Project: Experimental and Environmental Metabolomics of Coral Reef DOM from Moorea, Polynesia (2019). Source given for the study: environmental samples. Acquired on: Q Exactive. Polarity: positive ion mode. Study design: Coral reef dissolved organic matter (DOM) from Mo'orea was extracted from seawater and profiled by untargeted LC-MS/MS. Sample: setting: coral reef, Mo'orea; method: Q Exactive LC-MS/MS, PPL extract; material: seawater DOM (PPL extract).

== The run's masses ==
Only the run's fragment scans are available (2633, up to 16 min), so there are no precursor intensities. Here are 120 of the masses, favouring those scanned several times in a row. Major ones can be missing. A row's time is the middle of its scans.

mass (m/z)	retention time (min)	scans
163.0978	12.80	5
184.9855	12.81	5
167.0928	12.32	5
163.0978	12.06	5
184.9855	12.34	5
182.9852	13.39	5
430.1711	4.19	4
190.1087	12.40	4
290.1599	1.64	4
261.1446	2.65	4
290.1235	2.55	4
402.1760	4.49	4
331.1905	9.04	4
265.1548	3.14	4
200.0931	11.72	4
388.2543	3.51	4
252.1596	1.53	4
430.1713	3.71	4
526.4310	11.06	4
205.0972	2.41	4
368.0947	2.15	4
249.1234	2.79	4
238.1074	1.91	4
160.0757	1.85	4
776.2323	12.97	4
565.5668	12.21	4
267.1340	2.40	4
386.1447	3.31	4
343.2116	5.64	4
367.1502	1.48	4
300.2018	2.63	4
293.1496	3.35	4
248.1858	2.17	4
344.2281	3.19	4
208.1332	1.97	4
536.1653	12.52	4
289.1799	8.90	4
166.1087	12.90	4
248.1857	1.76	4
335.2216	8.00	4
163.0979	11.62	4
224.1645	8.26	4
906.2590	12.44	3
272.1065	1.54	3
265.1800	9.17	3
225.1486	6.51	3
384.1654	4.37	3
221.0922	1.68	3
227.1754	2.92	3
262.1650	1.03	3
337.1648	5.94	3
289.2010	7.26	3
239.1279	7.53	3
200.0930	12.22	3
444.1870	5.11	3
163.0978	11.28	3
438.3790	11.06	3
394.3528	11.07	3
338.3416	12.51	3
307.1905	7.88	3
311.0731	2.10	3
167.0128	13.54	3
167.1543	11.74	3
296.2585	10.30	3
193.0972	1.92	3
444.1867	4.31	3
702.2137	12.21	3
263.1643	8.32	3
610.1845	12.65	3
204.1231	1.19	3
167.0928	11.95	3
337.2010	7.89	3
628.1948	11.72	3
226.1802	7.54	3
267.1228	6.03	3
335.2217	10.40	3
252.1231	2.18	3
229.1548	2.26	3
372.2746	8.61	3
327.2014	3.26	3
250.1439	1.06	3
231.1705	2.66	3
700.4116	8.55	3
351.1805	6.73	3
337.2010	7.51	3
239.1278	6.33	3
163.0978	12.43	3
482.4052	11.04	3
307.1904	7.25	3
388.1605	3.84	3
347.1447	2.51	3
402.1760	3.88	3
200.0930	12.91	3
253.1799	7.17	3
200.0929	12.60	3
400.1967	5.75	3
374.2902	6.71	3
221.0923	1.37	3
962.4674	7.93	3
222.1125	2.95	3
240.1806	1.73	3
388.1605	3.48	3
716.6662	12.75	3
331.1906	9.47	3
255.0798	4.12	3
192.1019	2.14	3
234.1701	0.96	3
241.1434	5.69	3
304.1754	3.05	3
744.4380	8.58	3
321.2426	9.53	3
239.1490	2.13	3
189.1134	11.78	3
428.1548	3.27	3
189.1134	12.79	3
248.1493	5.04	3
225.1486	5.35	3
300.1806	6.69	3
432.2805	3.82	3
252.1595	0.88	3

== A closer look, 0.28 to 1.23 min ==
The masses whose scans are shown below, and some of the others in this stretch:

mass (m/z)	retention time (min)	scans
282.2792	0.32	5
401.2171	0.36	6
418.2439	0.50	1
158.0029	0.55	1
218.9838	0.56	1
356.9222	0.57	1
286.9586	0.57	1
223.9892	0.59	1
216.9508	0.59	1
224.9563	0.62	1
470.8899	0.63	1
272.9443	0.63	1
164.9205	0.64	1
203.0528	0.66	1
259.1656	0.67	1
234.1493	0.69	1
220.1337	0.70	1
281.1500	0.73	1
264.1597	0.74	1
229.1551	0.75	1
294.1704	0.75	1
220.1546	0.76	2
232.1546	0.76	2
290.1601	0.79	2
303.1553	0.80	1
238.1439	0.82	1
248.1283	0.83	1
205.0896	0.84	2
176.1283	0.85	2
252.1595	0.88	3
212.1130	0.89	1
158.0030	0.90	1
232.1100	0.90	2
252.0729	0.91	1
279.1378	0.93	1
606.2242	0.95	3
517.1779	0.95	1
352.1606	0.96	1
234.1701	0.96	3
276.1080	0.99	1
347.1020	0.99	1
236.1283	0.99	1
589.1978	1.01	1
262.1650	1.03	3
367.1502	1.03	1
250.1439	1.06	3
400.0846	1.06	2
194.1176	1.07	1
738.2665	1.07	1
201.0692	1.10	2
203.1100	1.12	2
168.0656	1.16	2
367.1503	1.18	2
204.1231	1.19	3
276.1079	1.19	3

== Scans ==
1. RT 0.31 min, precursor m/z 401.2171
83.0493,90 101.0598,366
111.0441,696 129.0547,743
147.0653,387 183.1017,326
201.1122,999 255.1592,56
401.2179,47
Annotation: Composition C20H33O8+; not identified further. (p = 1.00).
Peak assignments: 401.2179: precursor; 255.1592: C14H23O4+ (C6H10O4 lost); 201.1122: C10H17O4+; 183.1017: C10H15O3+; 147.0653: C6H11O4+; 129.0547: C6H9O3+; 111.0441: C6H7O2+; 101.0598: C5H9O2+; 83.0493: C5H7O+

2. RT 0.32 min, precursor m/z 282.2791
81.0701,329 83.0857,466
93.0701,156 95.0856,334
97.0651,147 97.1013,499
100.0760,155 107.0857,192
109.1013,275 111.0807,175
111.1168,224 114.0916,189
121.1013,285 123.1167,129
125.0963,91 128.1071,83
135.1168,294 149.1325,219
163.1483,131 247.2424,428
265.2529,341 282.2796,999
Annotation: C18H35NO, seen as [M+H]+: FA 18:1 amide.
Peak assignments: 282.2796: precursor; 265.2529: C18H33O+ (NH3 lost); 247.2424: C18H31+ (H2O + NH3 lost); 149.1325: C11H17+; 135.1168: C10H15+; 128.1071: C7H14NO+ (C11H22 lost); 125.0963: C8H13O+ (C10H23N lost); 123.1167: C9H15+ (C9H21NO lost); 121.1013: C9H13+; 114.0916: C6H12NO+ (C12H24 lost); 111.1168: C8H15+ (C10H21NO lost); 111.0807: C7H11O+ (C11H25N lost); 109.1013: C8H13+ (C10H23NO lost); 107.0857: C8H11+; 100.0760: C5H10NO+ (C13H26 lost); 97.1013: C7H13+ (C11H23NO lost); 97.0651: C6H9O+ (C12H27N lost); 95.0856: C7H11+ (C11H25NO lost); 93.0701: C7H9+; 83.0857: C6H11+ (C12H25NO lost); 81.0701: C6H9+

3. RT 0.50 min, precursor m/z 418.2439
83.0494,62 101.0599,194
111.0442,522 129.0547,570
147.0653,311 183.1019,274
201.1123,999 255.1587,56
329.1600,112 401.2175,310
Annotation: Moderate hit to (AA-BD)2 cylic, O=C1CCCCC(=O)OCCCCOC(=O)CCCCC(=O)OCCCCO1; C20H32O8 as [M+NH4]+. The formula is firmer than the structure.
Peak assignments: 401.2175: C20H33O8+ (NH3 lost); 255.1587: C14H23O4+ (C6H13NO4 lost); 201.1123: C10H17O4+; 183.1019: C10H15O3+; 147.0653: C6H11O4+; 129.0547: C6H9O3+; 111.0442: C6H7O2+; 101.0599: C5H9O2+; 83.0494: C5H7O+

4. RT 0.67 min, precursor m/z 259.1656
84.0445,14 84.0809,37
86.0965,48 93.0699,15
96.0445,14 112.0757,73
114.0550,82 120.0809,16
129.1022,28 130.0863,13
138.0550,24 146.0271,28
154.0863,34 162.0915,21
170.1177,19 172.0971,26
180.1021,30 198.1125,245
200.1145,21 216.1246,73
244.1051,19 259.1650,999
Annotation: Best ion formula, uncertain: C12H23N2O4+. (p = 0.65).
Peak assignments: 259.1650: precursor; 198.1125: C10H16NO3+ (C2H7NO lost); 180.1021: C10H14NO2+; 172.0971: C8H14NO3+ (C4H9NO lost); 170.1177: C9H16NO2+ (C3H7NO2 lost); 162.0915: C10H12NO+; 154.0863: C8H12NO2+ (C4H11NO2 lost); 138.0550: C7H8NO2+; 130.0863: C6H12NO2+ (C6H11NO2 lost); 129.1022: C6H13N2O+ (C6H10O3 lost); 120.0809: C8H10N+; 114.0550: C5H8NO2+ (C7H15NO2 lost); 112.0757: C6H10NO+ (C6H13NO3 lost); 96.0445: C5H6NO+ (C7H17NO3 lost); 93.0699: C7H9+ (C5H14N2O4 lost); 86.0965: C5H12N+ (C7H11NO4 lost); 84.0809: C5H10N+ (C7H13NO4 lost); 84.0445: C4H6NO+ (C8H17NO3 lost)

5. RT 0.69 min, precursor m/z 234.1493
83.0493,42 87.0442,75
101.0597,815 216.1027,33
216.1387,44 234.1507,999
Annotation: Best ion formula, uncertain: C14H20NO2+. (p = 0.86).
Peak assignments: 234.1507: precursor; 216.1387: C14H18NO+ (H2O lost); 101.0597: C5H9O2+ (C9H11N lost); 87.0442: C4H7O2+ (C10H13N lost); 83.0493: C5H7O+ (C9H13NO lost)

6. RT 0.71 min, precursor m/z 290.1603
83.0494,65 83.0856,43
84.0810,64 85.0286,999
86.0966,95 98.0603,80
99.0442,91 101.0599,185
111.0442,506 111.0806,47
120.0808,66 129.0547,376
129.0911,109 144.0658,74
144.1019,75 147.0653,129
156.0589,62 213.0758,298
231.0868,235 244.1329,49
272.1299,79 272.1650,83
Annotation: acylcarnitine; CAR 6:1;O2; C13H23NO6; [M+H]+. The places of the oxygens and of any double bond are not determined.
Peak assignments: 231.0868: C10H15O6+ (C3H9N lost); 213.0758: C10H13O5+; 147.0653: C6H11O4+ (C7H13NO2 lost); 144.1019: C7H14NO2+ (C6H10O4 lost); 144.0658: C6H10NO3+ (C7H14O3 lost); 129.0911: C7H13O2+ (C6H11NO4 lost); 129.0547: C6H9O3+ (C7H15NO3 lost); 120.0808: C8H10N+; 111.0806: C7H11O+ (C6H13NO5 lost); 111.0442: C6H7O2+ (C7H17NO4 lost); 101.0599: C5H9O2+ (C8H15NO4 lost); 99.0442: C5H7O2+ (C8H17NO4 lost); 98.0603: C5H8NO+ (C8H16O5 lost); 86.0966: C5H12N+; 85.0286: C4H5O2+; 84.0810: C5H10N+; 83.0856: C6H11+; 83.0494: C5H7O+

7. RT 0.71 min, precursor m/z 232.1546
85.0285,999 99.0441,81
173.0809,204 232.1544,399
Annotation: [M+H]+ of CAR 4:0, C11H21NO4 (rule-based lipid annotation).
Peak assignments: 232.1544: precursor; 173.0809: C8H13O4+ (C3H9N lost); 99.0441: C5H7O2+ (C6H15NO2 lost); 85.0285: C4H5O2+ (C7H17NO2 lost)

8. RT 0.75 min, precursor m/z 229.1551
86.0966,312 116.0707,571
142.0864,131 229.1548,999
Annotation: Tentatively H-Ile-Pro-OH, CCC(C)C(N)C(=O)N1CCCC1C(=O)O or a related isomer (C11H20N2O3, [M+H]+). (p = 0.50). Class: Carboxylic acids and derivatives.
Peak assignments: 229.1548: precursor; 142.0864: C7H12NO2+ (C4H9NO lost); 116.0707: C5H10NO2+ (C6H11NO lost); 86.0966: C5H12N+ (C6H9NO3 lost)
Candidates for C11H20N2O3 [M+H]+, with the chance of each: H-Ile-Pro-OH, CCC(C)C(N)C(=O)N1CCCC1C(=O)O 0.18; Leucylproline, CC(C)CC(N)C(=O)N1CCCC1C(=O)O 0.14; something else 0.68

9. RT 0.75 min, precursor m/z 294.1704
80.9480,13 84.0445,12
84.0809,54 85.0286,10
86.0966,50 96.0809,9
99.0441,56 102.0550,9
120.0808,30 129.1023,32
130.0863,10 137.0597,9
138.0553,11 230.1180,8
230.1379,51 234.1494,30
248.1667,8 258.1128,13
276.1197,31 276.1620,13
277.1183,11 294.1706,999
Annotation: Composition C16H24NO4+; not identified further. (p = 1.00).
Peak assignments: 294.1706: precursor; 234.1494: C14H20NO2+ (C2H4O2 lost); 230.1379: C11H20NO4+ (C5H4 lost); 230.1180: C14H16NO2+; 138.0553: C7H8NO2+ (C9H16O2 lost); 137.0597: C8H9O2+ (C8H15NO2 lost); 130.0863: C6H12NO2+ (C10H12O2 lost); 120.0808: C8H10N+ (C8H14O4 lost); 102.0550: C4H8NO2+ (C12H16O2 lost); 99.0441: C5H7O2+ (C11H17NO2 lost); 96.0809: C6H10N+ (C10H14O4 lost); 86.0966: C5H12N+; 85.0286: C4H5O2+; 84.0809: C5H10N+; 84.0445: C4H6NO+

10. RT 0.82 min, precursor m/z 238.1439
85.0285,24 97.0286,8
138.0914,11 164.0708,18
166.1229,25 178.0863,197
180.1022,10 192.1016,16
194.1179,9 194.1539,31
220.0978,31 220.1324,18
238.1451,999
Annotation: Composition C13H20NO3+; not identified further. (p = 0.93).
Peak assignments: 238.1451: precursor; 220.1324: C13H18NO2+ (H2O lost); 194.1539: C12H20NO+ (CO2 lost); 194.1179: C11H16NO2+ (C2H4O lost); 192.1016: C11H14NO2+ (C2H6O lost); 180.1022: C10H14NO2+ (C3H6O lost); 178.0863: C10H12NO2+ (C3H8O lost); 166.1229: C10H16NO+ (C3H4O2 lost); 164.0708: C9H10NO2+ (C4H10O lost); 138.0914: C8H12NO+ (C5H8O2 lost); 97.0286: C5H5O2+ (C8H15NO lost); 85.0285: C4H5O2+ (C9H15NO lost)

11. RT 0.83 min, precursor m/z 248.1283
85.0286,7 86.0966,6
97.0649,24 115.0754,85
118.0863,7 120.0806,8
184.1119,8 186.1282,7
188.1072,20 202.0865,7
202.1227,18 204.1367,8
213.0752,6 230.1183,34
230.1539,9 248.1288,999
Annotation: Composition C14H18NO3+; not identified further. (p = 0.99).
Peak assignments: 248.1288: precursor; 230.1183: C14H16NO2+ (H2O lost); 202.1227: C13H16NO+ (CH2O2 lost); 202.0865: C12H12NO2+ (C2H6O lost); 188.1072: C12H14NO+ (C2H4O2 lost); 186.1282: C13H16N+ (CH2O3 lost); 184.1119: C13H14N+ (CH2O2 + H2O lost); 120.0806: C8H10N+ (C6H8O3 lost); 118.0863: C5H12NO2+ (C9H6O lost); 115.0754: C6H11O2+ (C8H7NO lost); 97.0649: C6H9O+ (C8H9NO2 lost); 86.0966: C5H12N+ (C9H6O3 lost); 85.0286: C4H5O2+ (C10H13NO lost)

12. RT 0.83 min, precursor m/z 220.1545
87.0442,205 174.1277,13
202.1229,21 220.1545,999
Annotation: Composition C10H22NO4+; not identified further. (p = 0.96).
Peak assignments: 220.1545: precursor; 87.0442: C4H7O2+ (C6H15NO2 lost)
Candidates for C10H22NO4 [M]+, with the chance of each: [4-[(2R)-2,3-dihydroxypropoxy]-4-oxobutyl]-trimethylazanium, C[N+](C)(C)CCCC(=O)OCC(O)CO 0.48; something else 0.52

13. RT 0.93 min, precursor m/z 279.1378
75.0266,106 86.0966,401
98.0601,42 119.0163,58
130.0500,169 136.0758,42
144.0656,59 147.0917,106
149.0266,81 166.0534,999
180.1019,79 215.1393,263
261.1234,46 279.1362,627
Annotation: C11H23N2O4S+; most likely C11H22N2O4S as [M+H]+. No structure assigned. (p = 0.94).
Peak assignments: 279.1362: precursor; 215.1393: C10H19N2O3+ (CH4OS lost); 180.1019: C10H14NO2+; 166.0534: C5H12NO3S+ (C6H11NO lost); 149.0266: C5H9O3S+ (C6H14N2O lost); 147.0917: C9H11N2+; 144.0656: C6H10NO3+ (C5H13NOS lost); 136.0758: C8H10NO+; 130.0500: C5H8NO3+ (C6H15NOS lost); 119.0163: C4H7O2S+ (C7H16N2O2 lost); 98.0601: C5H8NO+ (C6H15NO3S lost); 86.0966: C5H12N+ (C6H11NO4S lost); 75.0266: C3H7S+
Candidates for C11H22N2O4S [M+H]+, with the chance of each: Ile-Met(O), CCC(C)C(N)C(=O)NC(CC[S+](C)[O-])C(=O)O 0.39; CC(C)CC(N)C(=O)NC(CCS(C)=O)C(=O)O 0.18; something else 0.43

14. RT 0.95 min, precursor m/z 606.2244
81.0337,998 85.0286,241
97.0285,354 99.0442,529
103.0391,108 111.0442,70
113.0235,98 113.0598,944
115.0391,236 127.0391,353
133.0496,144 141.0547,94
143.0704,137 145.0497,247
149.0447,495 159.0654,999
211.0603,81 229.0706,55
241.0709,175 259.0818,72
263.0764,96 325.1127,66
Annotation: Best ion formula, uncertain: C22H40NO18+. (p = 0.89).
Peak assignments: 325.1127: C12H21O10+; 263.0764: C10H15O8+; 259.0818: C11H15O7+; 241.0709: C11H13O6+; 229.0706: C10H13O6+; 211.0603: C10H11O5+; 159.0654: C7H11O4+; 149.0447: C5H9O5+; 145.0497: C6H9O4+; 143.0704: C7H11O3+; 141.0547: C7H9O3+; 133.0496: C5H9O4+; 127.0391: C6H7O3+; 115.0391: C5H7O3+; 113.0598: C6H9O2+; 113.0235: C5H5O3+; 111.0442: C6H7O2+; 103.0391: C4H7O3+; 99.0442: C5H7O2+; 97.0285: C5H5O2+; 85.0286: C4H5O2+; 81.0337: C5H5O+

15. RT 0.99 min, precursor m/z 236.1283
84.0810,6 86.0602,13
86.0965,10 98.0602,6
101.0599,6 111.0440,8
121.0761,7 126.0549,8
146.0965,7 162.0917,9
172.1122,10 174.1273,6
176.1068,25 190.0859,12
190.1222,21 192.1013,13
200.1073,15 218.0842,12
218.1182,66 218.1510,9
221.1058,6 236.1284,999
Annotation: Composition C13H18NO3+; not identified further. (p = 0.99).
Peak assignments: 236.1284: precursor; 218.1182: C13H16NO2+ (H2O lost); 200.1073: C13H14NO+ (2 H2O lost); 192.1013: C11H14NO2+ (C2H4O lost); 190.1222: C12H16NO+ (CH2O2 lost); 190.0859: C11H12NO2+ (C2H6O lost); 176.1068: C11H14NO+ (C2H4O2 lost); 174.1273: C12H16N+ (CH2O3 lost); 172.1122: C12H14N+ (CH2O2 + H2O lost); 162.0917: C10H12NO+ (C3H6O2 lost); 146.0965: C10H12N+ (C3H6O3 lost); 126.0549: C6H8NO2+ (C7H10O lost); 111.0440: C6H7O2+ (C7H11NO lost); 101.0599: C5H9O2+ (C8H9NO lost); 98.0602: C5H8NO+ (C8H10O2 lost); 86.0965: C5H12N+ (C8H6O3 lost); 86.0602: C4H8NO+ (C9H10O2 lost); 84.0810: C5H10N+ (C8H8O3 lost)

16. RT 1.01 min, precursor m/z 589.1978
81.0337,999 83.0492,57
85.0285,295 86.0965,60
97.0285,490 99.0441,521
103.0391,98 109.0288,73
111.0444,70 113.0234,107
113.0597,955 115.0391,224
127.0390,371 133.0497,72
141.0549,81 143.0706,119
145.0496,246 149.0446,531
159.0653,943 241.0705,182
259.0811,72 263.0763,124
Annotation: Best ion formula, uncertain: C22H37O18+. (p = 0.70).
Peak assignments: 263.0763: C10H15O8+; 259.0811: C11H15O7+; 241.0705: C11H13O6+; 159.0653: C7H11O4+; 149.0446: C5H9O5+; 145.0496: C6H9O4+; 143.0706: C7H11O3+; 141.0549: C7H9O3+; 133.0497: C5H9O4+; 127.0390: C6H7O3+; 115.0391: C5H7O3+; 113.0597: C6H9O2+; 113.0234: C5H5O3+; 111.0444: C6H7O2+; 109.0288: C6H5O2+; 103.0391: C4H7O3+; 99.0441: C5H7O2+; 97.0285: C5H5O2+; 85.0285: C4H5O2+; 83.0492: C5H7O+; 81.0337: C5H5O+

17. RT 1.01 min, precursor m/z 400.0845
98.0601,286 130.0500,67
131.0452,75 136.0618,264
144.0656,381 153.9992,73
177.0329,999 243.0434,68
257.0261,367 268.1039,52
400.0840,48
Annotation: Ranked ion formulas (unconfirmed): C12H22N3O8S2+, score 0.45. Fragments with one fitting formula: 144.0656 C6H10NO3+, 136.0618 C5H6N5+, 130.0500 C5H8NO3+, 98.0601 C5H8NO+. Possible markers: 136.0618 (protonated adenine).

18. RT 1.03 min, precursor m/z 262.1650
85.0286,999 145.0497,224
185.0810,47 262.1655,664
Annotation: Lipid: CAR 5:0;O (C12H23NO5, [M+H]+).
Peak assignments: 262.1655: precursor; 185.0810: C9H13O4+; 145.0497: C6H9O4+ (C6H15NO lost); 85.0286: C4H5O2+ (C8H19NO3 lost)

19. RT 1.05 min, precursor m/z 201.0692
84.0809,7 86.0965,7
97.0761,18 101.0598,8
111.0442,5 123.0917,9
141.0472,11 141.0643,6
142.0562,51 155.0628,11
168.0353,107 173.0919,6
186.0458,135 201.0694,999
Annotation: Composition C8H13N2O2S+; not identified further. (p = 1.00).
Peak assignments: 201.0694: precursor; 186.0458: C7H10N2O2S+•; 168.0353: C7H8N2OS+•; 141.0472: C6H9N2S+ (C2H4O2 lost); 123.0917: C7H11N2+ (CH2O2S lost); 111.0442: C6H7O2+ (C2H6N2S lost); 101.0598: C5H9O2+ (C3H4N2S lost); 97.0761: C5H9N2+ (C3H4O2S lost); 86.0965: C5H12N+ (C3HNO2S lost); 84.0809: C5H10N+ (C3H3NO2S lost)

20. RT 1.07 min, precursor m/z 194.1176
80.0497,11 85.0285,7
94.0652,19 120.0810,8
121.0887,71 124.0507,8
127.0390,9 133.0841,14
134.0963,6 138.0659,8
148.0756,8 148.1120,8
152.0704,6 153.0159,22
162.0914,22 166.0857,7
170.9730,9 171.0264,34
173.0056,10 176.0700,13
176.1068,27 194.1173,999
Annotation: Composition C11H16NO2+; not identified further. (p = 0.99).
Peak assignments: 194.1173: precursor; 176.1068: C11H14NO+ (H2O lost); 166.0857: C9H12NO2+ (C2H4 lost); 162.0914: C10H12NO+ (CH4O lost); 152.0704: C8H10NO2+ (C3H6 lost); 148.1120: C10H14N+ (CH2O2 lost); 148.0756: C9H10NO+ (C2H6O lost); 134.0963: C9H12N+ (C2H4O2 lost); 121.0887: C8H11N+•; 120.0810: C8H10N+ (C3H6O2 lost); 94.0652: C6H8N+ (C5H8O2 lost); 85.0285: C4H5O2+ (C7H11N lost); 80.0497: C5H6N+ (C6H10O2 lost)

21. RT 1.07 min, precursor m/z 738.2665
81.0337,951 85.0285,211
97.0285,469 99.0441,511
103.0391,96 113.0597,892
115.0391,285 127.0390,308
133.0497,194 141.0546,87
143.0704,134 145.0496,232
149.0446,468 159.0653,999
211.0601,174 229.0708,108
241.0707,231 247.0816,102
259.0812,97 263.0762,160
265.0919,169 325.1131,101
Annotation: C27H48NO22+; most likely C27H44O22 as [M+NH4]+. No structure assigned. (p = 0.81).
Peak assignments: 325.1131: C12H21O10+; 265.0919: C10H17O8+; 263.0762: C10H15O8+; 259.0812: C11H15O7+; 247.0816: C10H15O7+; 241.0707: C11H13O6+; 229.0708: C10H13O6+; 211.0601: C10H11O5+; 159.0653: C7H11O4+; 149.0446: C5H9O5+; 145.0496: C6H9O4+; 143.0704: C7H11O3+; 141.0546: C7H9O3+; 133.0497: C5H9O4+; 127.0390: C6H7O3+; 115.0391: C5H7O3+; 113.0597: C6H9O2+; 103.0391: C4H7O3+; 99.0441: C5H7O2+; 97.0285: C5H5O2+; 85.0285: C4H5O2+; 81.0337: C5H5O+

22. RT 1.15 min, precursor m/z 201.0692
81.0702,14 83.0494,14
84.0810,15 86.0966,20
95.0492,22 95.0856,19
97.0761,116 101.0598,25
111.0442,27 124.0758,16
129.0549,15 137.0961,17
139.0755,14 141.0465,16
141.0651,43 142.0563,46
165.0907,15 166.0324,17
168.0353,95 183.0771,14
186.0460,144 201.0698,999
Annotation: Best ion formula, uncertain: C8H13N2O2S+. (p = 0.75).
Peak assignments: 201.0698: precursor; 186.0460: C7H10N2O2S+•; 168.0353: C7H8N2OS+•; 166.0324: C8H8NOS+ (H2O + NH3 lost); 141.0651: C6H9N2O2+ (C2H4S lost); 139.0755: C8H11O2+ (H2N2S lost); 124.0758: C7H10NO+ (CH3NOS lost); 111.0442: C6H7O2+ (C2H6N2S lost); 101.0598: C5H9O2+ (C3H4N2S lost); 97.0761: C5H9N2+ (C3H4O2S lost); 95.0856: C7H11+ (CH2N2O2S lost); 95.0492: C6H7O+ (C2H6N2OS lost); 86.0966: C5H12N+ (C3HNO2S lost); 84.0810: C5H10N+ (C3H3NO2S lost); 83.0494: C5H7O+ (C3H6N2OS lost); 81.0702: C6H9+ (C2H4N2O2S lost)

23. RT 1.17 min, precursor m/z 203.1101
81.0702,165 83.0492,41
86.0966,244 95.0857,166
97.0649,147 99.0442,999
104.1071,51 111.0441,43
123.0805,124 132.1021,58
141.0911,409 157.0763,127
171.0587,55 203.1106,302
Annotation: Fragments with one fitting formula: 141.0911 C8H13O2+, 99.0442 C5H7O2+, 97.0649 C6H9O+, 95.0857 C7H11+, 81.0702 C6H9+.

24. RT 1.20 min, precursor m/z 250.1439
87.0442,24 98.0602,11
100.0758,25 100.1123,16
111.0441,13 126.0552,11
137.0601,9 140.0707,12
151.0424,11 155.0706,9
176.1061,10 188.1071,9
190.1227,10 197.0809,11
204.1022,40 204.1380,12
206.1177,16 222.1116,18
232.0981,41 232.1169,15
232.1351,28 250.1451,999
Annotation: Composition C14H20NO3+; not identified further. (p = 0.91).
Peak assignments: 250.1451: precursor; 222.1116: C12H16NO3+ (C2H4 lost); 206.1177: C12H16NO2+ (C2H4O lost); 204.1380: C13H18NO+ (CH2O2 lost); 204.1022: C12H14NO2+ (C2H6O lost); 190.1227: C12H16NO+ (C2H4O2 lost); 188.1071: C12H14NO+ (C2H6O2 lost); 155.0706: C8H11O3+ (C6H9N lost); 140.0707: C7H10NO2+ (C7H10O lost); 137.0601: C8H9O2+ (C6H11NO lost); 126.0552: C6H8NO2+ (C8H12O lost); 111.0441: C6H7O2+ (C8H13NO lost); 100.1123: C6H14N+ (C8H6O3 lost); 100.0758: C5H10NO+ (C9H10O2 lost); 98.0602: C5H8NO+ (C9H12O2 lost); 87.0442: C4H7O2+ (C10H13NO lost)

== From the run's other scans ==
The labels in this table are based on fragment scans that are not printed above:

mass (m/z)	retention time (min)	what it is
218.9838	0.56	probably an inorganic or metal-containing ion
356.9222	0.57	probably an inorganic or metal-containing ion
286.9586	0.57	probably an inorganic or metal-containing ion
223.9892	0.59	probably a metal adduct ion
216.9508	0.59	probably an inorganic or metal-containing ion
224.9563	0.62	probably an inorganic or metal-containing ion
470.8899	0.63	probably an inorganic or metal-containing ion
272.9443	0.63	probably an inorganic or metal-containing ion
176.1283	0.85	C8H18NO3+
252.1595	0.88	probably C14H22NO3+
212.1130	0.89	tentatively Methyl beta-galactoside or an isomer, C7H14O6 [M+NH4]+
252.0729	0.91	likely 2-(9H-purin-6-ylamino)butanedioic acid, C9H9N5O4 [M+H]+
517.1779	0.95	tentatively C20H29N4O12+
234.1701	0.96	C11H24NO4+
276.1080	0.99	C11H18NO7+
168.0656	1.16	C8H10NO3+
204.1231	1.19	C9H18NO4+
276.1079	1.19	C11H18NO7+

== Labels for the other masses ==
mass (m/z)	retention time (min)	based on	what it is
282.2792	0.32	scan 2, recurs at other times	putatively FA 18:1 amide, C18H35NO [M+H]+, usually a lab contaminant (perhaps background, or a peak's tail)
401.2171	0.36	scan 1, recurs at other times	C20H33O8+ (perhaps background, or a peak's tail)
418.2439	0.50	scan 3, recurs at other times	tentatively (AA-BD)2 cylic or an isomer, C20H32O8 [M+NH4]+, usually a lab contaminant (perhaps background, or a peak's tail)
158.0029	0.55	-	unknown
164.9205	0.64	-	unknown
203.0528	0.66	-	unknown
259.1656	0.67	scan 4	tentatively C12H23N2O4+
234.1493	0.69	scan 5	tentatively C14H20NO2+
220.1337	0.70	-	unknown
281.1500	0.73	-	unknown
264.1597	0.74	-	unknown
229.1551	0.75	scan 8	tentatively H-Ile-Pro-OH or an isomer, C11H20N2O3 [M+H]+
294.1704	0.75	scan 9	C16H24NO4+
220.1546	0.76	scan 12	C10H22NO4+
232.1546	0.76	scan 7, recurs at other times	CAR 4:0, C11H21NO4 [M+H]+ (perhaps background, or a peak's tail)
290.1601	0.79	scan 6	CAR 6:1;O2, C13H23NO6 [M+H]+
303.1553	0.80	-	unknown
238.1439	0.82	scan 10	C13H20NO3+
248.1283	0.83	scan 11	C14H18NO3+
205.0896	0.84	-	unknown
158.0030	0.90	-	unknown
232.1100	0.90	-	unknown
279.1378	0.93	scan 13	probably C11H22N2O4S [M+H]+
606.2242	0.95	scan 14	tentatively C22H40NO18+
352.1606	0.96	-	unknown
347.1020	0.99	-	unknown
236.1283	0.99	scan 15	C13H18NO3+
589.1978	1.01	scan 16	tentatively C22H37O18+
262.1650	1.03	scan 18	CAR 5:0;O, C12H23NO5 [M+H]+
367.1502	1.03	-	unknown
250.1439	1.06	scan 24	C14H20NO3+
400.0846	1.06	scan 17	unknown
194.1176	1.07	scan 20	C11H16NO2+
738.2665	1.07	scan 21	probably C27H44O22 [M+NH4]+
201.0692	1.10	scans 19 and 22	C8H13N2O2S+
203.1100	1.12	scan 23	unknown
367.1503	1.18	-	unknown